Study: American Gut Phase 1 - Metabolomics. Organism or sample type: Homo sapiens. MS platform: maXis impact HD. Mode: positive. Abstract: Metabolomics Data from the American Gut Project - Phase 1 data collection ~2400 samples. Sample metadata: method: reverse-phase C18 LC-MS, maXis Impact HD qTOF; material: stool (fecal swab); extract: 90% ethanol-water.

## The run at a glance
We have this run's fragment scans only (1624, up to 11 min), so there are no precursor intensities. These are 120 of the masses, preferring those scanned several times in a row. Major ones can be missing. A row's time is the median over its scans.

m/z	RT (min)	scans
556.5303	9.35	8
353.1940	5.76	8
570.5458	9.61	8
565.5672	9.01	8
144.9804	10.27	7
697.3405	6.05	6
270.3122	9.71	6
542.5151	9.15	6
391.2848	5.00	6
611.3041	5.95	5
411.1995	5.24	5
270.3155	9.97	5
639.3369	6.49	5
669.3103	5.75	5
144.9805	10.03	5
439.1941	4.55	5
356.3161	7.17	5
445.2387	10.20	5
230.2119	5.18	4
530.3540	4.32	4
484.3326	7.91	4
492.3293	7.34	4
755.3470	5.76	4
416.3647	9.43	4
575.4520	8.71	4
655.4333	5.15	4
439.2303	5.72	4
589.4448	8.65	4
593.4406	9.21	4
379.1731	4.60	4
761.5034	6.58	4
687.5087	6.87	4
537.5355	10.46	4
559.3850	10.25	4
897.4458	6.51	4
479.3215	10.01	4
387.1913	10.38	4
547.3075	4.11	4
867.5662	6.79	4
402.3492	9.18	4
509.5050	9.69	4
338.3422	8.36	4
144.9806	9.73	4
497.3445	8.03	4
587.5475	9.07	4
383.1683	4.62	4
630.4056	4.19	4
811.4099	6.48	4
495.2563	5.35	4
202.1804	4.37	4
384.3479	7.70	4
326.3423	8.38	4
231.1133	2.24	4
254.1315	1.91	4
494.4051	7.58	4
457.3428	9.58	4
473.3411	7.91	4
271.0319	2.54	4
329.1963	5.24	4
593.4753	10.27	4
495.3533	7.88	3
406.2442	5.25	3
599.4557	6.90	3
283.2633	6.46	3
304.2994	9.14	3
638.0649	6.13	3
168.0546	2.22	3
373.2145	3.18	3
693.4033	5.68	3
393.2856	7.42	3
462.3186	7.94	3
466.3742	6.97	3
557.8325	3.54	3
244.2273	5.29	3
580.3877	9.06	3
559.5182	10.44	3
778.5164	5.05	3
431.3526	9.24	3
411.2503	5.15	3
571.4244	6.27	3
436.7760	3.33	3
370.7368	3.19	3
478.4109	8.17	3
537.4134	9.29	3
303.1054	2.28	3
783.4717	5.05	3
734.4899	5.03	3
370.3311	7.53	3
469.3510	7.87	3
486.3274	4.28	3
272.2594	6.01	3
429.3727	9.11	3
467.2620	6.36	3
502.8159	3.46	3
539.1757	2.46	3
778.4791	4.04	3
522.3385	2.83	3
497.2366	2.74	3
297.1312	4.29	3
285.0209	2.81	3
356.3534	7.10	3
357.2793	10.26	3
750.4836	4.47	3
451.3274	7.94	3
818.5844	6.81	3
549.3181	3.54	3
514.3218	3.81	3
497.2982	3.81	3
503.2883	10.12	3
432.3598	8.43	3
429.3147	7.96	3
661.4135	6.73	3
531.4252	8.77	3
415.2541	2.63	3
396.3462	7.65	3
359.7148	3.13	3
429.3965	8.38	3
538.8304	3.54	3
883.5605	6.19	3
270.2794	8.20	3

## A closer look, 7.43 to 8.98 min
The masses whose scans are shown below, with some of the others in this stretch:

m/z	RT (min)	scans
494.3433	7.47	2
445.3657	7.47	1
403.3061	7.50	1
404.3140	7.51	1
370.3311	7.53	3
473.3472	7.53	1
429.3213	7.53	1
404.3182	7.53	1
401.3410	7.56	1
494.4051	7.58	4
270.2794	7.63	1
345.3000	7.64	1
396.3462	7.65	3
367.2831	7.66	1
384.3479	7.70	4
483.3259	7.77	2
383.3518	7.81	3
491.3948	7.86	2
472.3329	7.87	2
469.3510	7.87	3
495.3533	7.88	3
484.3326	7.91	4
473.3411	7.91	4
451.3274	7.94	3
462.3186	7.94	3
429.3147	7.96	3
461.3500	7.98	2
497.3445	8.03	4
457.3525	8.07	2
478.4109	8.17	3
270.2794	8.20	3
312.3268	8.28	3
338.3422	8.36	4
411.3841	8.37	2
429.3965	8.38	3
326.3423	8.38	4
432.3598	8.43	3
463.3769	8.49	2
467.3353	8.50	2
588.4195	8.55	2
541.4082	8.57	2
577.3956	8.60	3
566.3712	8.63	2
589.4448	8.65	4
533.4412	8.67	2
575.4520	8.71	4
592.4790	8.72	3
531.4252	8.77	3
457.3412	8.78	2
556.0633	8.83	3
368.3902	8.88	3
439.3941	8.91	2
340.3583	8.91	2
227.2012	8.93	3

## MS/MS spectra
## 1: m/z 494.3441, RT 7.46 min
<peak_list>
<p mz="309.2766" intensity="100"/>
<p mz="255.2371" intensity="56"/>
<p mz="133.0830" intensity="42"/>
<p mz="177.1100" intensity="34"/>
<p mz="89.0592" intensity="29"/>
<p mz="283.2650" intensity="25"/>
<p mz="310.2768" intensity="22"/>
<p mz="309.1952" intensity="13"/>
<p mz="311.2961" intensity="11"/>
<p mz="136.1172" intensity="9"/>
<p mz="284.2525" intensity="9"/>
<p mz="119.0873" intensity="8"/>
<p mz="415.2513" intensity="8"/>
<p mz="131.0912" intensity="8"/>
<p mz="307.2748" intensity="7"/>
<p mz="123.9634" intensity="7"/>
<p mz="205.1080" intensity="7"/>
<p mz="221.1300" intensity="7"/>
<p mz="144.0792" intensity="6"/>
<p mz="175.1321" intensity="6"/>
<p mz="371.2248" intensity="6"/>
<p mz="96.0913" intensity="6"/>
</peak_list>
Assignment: Best ion formula, uncertain: C28H48NO6+. This scan alone may not settle the call.

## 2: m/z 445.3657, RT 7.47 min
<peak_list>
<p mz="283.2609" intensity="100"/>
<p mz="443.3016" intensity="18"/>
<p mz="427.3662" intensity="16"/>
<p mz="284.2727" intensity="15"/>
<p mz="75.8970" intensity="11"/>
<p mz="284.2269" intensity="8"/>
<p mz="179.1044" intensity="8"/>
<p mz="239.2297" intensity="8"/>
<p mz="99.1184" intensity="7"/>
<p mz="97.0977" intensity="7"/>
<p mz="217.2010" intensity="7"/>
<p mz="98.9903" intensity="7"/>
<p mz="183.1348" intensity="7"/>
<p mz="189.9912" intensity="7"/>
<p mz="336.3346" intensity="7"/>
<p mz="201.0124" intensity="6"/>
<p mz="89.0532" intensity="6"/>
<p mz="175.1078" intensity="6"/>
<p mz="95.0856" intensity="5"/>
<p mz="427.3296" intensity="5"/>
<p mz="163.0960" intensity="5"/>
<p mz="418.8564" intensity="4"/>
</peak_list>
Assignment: The ion is C29H49O3+. This scan alone may not settle the call.
Annotated peaks: 283.2609 C18H35O2+; 95.0856 C7H11+

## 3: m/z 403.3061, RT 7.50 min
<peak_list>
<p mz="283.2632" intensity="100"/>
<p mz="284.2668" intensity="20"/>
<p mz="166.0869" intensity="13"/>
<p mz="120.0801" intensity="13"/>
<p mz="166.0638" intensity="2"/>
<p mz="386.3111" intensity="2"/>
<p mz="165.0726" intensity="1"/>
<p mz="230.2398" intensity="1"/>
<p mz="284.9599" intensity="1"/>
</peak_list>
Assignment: Formula candidates: C23H39N4O2+ 0.37; C22H43O6+ 0.18. By mass alone: 166.0869 C9H12NO2+, 120.0801 C8H10N+.

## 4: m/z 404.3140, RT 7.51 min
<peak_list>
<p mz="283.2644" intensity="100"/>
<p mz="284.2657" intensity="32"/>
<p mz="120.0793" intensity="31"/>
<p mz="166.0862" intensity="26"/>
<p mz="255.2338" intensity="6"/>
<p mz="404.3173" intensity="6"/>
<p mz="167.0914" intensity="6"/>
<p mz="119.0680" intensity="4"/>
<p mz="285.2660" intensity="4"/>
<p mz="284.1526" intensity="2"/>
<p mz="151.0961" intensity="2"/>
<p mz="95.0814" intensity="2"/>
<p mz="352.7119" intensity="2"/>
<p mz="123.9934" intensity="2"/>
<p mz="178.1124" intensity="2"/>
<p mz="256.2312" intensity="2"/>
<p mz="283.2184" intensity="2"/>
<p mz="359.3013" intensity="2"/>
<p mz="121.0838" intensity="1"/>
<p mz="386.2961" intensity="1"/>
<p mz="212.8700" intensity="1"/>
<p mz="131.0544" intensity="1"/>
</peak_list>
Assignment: Best ion formula, uncertain: C23H43NNaO3+. Another ion of the same compound would help confirm this.

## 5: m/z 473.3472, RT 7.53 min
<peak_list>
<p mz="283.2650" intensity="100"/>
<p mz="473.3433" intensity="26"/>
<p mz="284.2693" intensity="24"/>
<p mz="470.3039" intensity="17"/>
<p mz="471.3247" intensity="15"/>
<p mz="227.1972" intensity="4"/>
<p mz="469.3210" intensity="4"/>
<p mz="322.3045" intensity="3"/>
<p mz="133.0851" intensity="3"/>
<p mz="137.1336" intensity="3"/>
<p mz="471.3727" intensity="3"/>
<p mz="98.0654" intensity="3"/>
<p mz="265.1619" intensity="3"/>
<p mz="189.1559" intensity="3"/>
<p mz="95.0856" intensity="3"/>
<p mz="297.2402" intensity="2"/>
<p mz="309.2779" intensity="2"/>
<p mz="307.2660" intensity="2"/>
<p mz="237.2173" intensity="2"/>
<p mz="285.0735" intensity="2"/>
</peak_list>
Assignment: The ion is C26H49O7+. Another ion of the same compound would help confirm this.

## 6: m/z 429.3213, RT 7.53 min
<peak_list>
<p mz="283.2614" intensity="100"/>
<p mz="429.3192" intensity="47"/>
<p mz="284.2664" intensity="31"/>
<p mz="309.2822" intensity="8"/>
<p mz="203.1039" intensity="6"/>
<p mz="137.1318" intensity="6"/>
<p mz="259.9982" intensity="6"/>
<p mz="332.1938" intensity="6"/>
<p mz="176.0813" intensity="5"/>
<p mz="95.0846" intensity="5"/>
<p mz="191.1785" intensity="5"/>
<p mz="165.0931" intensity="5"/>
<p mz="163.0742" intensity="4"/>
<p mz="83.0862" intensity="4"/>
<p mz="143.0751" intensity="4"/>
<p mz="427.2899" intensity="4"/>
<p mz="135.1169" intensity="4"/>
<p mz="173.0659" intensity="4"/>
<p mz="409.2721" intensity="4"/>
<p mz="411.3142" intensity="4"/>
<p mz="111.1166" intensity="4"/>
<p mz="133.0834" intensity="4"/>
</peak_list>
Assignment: Best ion formula, uncertain: C24H45O6+.
Annotated peaks: 429.3192 precursor; 283.2614 C18H35O2+; 191.1785 C14H23+; 163.0742 C10H11O2+; 137.1318 C10H17+; 95.0846 C7H11+

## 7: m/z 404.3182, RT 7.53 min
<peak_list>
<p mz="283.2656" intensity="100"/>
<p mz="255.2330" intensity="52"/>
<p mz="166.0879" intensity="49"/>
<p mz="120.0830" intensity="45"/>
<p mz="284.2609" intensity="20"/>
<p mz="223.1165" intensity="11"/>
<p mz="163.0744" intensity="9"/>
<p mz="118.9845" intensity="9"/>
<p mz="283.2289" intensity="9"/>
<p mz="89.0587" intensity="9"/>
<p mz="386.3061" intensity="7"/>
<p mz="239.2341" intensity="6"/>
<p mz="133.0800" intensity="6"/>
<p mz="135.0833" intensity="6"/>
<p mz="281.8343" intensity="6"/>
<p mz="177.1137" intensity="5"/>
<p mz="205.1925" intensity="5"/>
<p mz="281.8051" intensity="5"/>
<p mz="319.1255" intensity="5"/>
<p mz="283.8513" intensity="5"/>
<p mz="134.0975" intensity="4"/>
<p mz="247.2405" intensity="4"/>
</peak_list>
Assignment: Best ion formula, uncertain: C25H42NO3+. This scan alone may not settle the call.

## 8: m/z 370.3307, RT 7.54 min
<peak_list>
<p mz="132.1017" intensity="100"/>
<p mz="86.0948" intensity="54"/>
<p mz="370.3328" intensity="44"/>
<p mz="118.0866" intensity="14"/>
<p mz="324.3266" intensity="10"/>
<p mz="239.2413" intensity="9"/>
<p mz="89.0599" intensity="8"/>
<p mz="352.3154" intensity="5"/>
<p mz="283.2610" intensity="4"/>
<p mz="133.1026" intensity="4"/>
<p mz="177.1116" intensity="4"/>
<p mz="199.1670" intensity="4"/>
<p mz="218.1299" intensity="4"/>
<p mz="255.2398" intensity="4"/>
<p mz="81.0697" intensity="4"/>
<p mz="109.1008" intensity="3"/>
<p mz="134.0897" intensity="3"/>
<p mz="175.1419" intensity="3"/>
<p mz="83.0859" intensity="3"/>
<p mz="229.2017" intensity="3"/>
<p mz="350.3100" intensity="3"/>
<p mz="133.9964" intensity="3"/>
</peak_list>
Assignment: The ion is C22H44NO3+. This scan alone may not settle the call.
Annotated peaks: 370.3328 precursor; 324.3266 C21H42NO+ (loss of CH2O2); 283.2610 C18H35O2+ (loss of C4H9NO); 132.1017 C6H14NO2+; 118.0866 C5H12NO2+

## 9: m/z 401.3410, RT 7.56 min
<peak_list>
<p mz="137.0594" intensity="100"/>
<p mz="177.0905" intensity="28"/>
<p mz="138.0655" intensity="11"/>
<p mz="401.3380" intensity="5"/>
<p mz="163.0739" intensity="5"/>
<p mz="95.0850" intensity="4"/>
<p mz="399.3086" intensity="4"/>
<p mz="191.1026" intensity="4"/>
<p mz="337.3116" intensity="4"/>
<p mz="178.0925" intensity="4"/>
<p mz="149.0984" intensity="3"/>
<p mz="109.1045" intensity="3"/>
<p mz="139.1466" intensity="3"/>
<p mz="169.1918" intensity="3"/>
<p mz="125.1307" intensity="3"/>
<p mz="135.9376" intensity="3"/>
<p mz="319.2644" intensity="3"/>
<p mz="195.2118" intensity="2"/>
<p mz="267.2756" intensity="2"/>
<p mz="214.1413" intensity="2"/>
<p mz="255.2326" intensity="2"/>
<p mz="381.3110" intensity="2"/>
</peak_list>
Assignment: The ion is C27H45O2+. This scan alone may not settle the call.
Annotated peaks: 401.3380 precursor; 177.0905 C11H13O2+; 137.0594 C8H9O2+; 95.0850 C7H11+
Chance of each structure for C27H44O2 [M+H]+: 0.26 CC(C)=CCCC(C)CCCC(C)CCCC1(C)CCc2cc(O)cc(C)c2O1; 0.09 Cc1cc(O)cc2c1OC(C)(C=CCC(C)CCCC(C)CCCC(C)C)CC2; 0.08 CC(=CCCC(C)CCCC1(C)CCc2cc(O)cc(C)c2O1)CCCC(C)C; 0.07 CC(=CCCC1(C)CCc2cc(O)cc(C)c2O1)CCCC(C)CCCC(C)C; 0.50 not listed

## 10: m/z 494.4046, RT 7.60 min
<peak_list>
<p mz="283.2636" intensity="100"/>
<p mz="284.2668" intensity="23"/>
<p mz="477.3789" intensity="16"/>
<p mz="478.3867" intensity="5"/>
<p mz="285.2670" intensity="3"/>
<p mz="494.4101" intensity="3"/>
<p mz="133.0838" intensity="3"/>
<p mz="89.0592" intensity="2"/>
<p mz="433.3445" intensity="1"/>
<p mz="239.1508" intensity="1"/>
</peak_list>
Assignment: The ion is C26H56NO7+. Some main peaks are unassigned, so the spectrum may be mixed.

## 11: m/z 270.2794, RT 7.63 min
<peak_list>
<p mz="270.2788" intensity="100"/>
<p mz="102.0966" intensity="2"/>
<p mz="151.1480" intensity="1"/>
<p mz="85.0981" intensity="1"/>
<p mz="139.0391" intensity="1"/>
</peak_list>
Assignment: Best ion formula, uncertain: C17H36NO+.

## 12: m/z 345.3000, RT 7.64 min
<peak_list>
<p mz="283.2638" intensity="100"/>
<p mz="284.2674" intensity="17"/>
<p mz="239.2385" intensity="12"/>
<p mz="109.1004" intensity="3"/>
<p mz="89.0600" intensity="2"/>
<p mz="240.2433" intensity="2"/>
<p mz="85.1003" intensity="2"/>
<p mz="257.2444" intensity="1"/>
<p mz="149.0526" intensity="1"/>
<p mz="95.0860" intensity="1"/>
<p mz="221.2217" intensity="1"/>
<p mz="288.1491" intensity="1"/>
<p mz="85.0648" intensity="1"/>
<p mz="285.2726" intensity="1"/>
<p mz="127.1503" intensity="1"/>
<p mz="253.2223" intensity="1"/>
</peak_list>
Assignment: Likely 2-(2-hydroxyethoxy)ethyl hexadecanoate, CCCCCCCCCCCCCCCC(=O)OCCOCCO or a close isomer (C20H40O4, [M+H]+).
Annotated peaks: 283.2638 C18H35O2+ (loss of C2H6O2)

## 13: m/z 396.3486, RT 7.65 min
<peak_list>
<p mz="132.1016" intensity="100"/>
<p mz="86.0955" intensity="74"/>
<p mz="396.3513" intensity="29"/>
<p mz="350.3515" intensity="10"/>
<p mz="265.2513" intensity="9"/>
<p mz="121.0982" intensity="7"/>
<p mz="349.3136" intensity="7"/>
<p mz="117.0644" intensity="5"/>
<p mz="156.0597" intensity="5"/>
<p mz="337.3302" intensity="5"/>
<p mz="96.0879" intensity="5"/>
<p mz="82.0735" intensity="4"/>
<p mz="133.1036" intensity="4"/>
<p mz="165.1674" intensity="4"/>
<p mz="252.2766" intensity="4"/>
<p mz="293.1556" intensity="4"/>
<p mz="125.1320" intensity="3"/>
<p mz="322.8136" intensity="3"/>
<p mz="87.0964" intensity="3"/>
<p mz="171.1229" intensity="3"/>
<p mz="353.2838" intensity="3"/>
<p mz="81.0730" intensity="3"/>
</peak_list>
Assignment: The ion is C24H46NO3+. This scan alone may not settle the call.
Annotated peaks: 265.2513 C18H33O+; 132.1016 C6H14NO2+; 86.0955 C5H12N+

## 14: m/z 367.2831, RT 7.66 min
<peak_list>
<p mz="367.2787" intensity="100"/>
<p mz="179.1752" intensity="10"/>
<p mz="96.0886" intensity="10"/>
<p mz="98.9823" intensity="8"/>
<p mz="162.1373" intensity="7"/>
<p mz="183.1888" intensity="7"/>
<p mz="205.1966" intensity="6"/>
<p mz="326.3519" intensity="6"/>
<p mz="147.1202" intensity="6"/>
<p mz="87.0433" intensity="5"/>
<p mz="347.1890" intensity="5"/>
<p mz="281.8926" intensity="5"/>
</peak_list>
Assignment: Elutes with scan 12, and together they fit one molecule, C20H40O4, as [M+H]+ there and [M+Na]+ here. The ion is then C20H40NaO4+.

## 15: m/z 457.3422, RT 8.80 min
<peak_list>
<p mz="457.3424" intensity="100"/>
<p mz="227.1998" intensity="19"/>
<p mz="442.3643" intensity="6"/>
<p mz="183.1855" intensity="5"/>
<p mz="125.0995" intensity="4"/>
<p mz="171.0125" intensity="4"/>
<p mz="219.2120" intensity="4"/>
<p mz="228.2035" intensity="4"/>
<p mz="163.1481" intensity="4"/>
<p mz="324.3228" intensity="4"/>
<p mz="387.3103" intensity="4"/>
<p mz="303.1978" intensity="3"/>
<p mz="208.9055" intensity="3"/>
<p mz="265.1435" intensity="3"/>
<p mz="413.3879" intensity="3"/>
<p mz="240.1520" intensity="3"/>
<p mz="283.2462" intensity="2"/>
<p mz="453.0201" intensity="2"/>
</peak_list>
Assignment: Best ion formula, uncertain: C28H45N2O3+.

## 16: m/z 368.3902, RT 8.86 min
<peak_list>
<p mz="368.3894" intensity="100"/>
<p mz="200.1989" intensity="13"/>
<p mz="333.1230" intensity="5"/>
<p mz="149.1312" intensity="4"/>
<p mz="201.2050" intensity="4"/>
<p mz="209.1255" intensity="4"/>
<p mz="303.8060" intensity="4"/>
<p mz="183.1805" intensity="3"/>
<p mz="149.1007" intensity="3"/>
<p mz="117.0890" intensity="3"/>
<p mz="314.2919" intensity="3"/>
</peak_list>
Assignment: Best ion formula, uncertain: C24H50NO+. This scan alone may not settle the call.

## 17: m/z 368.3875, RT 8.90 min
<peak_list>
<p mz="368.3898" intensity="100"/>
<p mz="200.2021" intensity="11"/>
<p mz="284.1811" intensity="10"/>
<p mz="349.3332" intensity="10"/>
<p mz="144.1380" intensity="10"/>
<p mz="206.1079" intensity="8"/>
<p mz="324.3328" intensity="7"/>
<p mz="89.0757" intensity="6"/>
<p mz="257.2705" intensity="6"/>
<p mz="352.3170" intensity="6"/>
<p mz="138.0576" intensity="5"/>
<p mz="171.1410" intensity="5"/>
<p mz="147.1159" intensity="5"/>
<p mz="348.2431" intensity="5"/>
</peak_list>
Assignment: The ion is C24H50NO+. This scan alone may not settle the call.

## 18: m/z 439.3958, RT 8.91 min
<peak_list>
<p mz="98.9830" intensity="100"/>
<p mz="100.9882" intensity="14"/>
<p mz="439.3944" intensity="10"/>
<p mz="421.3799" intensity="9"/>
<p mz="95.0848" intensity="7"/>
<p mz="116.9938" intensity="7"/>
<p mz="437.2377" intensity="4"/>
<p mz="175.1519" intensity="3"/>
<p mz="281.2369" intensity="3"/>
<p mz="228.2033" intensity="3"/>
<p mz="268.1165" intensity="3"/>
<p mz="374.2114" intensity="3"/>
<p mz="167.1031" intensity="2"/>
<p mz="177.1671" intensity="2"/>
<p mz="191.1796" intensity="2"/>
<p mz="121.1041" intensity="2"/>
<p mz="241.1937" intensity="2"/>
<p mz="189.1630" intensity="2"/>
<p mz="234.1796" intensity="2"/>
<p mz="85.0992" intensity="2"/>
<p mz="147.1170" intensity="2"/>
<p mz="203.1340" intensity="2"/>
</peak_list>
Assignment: Best ion formula, uncertain: C31H51O+. This scan alone may not settle the call. Some main peaks are unassigned, so the spectrum may be mixed.

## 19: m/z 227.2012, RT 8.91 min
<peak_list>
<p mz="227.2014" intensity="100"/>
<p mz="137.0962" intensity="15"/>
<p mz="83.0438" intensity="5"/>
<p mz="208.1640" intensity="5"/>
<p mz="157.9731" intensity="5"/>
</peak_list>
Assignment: Best ion formula, uncertain: C14H27O2+.

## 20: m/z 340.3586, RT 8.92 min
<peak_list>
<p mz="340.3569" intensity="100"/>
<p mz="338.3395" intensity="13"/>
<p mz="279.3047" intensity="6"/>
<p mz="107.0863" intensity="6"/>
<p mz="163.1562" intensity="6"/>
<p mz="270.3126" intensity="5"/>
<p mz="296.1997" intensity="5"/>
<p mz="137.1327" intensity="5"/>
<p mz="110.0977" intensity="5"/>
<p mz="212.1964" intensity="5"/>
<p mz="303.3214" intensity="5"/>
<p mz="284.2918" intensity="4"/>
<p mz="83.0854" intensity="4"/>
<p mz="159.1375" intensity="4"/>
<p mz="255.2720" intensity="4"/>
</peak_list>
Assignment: Best ion formula, uncertain: C22H46NO+. This scan alone may not settle the call.

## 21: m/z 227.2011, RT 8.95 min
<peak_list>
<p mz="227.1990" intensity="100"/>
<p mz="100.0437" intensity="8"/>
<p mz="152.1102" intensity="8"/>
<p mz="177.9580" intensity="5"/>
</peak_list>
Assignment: Best ion formula, uncertain: C14H27O2+.

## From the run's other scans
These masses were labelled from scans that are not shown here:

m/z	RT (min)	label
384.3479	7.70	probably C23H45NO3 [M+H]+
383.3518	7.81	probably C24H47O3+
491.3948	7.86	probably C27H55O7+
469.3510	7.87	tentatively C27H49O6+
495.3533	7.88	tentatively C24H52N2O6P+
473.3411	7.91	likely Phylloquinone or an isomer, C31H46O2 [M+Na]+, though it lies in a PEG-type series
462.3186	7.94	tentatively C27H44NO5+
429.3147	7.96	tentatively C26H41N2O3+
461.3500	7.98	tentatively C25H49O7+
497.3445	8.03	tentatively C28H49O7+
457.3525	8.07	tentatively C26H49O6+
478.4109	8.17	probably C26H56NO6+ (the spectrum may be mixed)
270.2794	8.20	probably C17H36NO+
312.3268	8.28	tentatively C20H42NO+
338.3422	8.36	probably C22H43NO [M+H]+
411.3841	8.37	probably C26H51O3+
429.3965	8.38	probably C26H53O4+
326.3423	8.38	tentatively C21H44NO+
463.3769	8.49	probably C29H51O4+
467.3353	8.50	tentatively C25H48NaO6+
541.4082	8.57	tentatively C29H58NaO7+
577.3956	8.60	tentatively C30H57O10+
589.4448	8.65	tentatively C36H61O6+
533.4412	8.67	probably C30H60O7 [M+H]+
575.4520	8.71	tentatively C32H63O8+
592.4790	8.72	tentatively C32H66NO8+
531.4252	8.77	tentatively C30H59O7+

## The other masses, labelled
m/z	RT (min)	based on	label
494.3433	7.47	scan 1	tentatively C28H48NO6+
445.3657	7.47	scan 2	probably C29H49O3+
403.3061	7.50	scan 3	not assigned
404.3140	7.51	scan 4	tentatively C23H43NNaO3+
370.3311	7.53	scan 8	probably C22H44NO3+
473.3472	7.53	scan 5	probably C26H49O7+
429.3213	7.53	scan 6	tentatively C24H45O6+
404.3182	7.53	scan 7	tentatively C25H42NO3+
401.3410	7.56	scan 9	probably C27H45O2+
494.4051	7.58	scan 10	probably C26H56NO7+ (the spectrum may be mixed)
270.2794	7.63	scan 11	tentatively C17H36NO+
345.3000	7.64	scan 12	likely 2-(2-hydroxyethoxy)ethyl hexadecanoate or an isomer, C20H40O4 [M+H]+, usually a lab contaminant
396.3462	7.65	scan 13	probably C24H46NO3+
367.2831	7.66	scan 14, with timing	probably [M+Na]+ of the molecule that gives 345.3000 (likely 2-(2-hydroxyethoxy)ethyl hexadecanoate or an isomer), usually a lab contaminant
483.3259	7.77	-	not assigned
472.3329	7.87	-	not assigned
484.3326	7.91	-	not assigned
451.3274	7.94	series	probably a PEG-type polymer or detergent, in a series 44.026 Da apart in neutral mass
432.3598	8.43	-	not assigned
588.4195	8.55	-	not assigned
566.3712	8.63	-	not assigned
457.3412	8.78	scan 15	tentatively C28H45N2O3+
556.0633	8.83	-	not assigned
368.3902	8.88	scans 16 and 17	tentatively C24H50NO+
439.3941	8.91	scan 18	tentatively C31H51O+ (the spectrum may be mixed)
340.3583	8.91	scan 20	tentatively C22H46NO+
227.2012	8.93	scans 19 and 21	tentatively C14H27O2+

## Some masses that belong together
- At 7.64 min, 2 masses probably come from one molecule, likely 2-(2-hydroxyethoxy)ethyl hexadecanoate or an isomer (C20H40O4), usually a lab contaminant: 345.3000 [M+H]+ and 367.2831 [M+Na]+.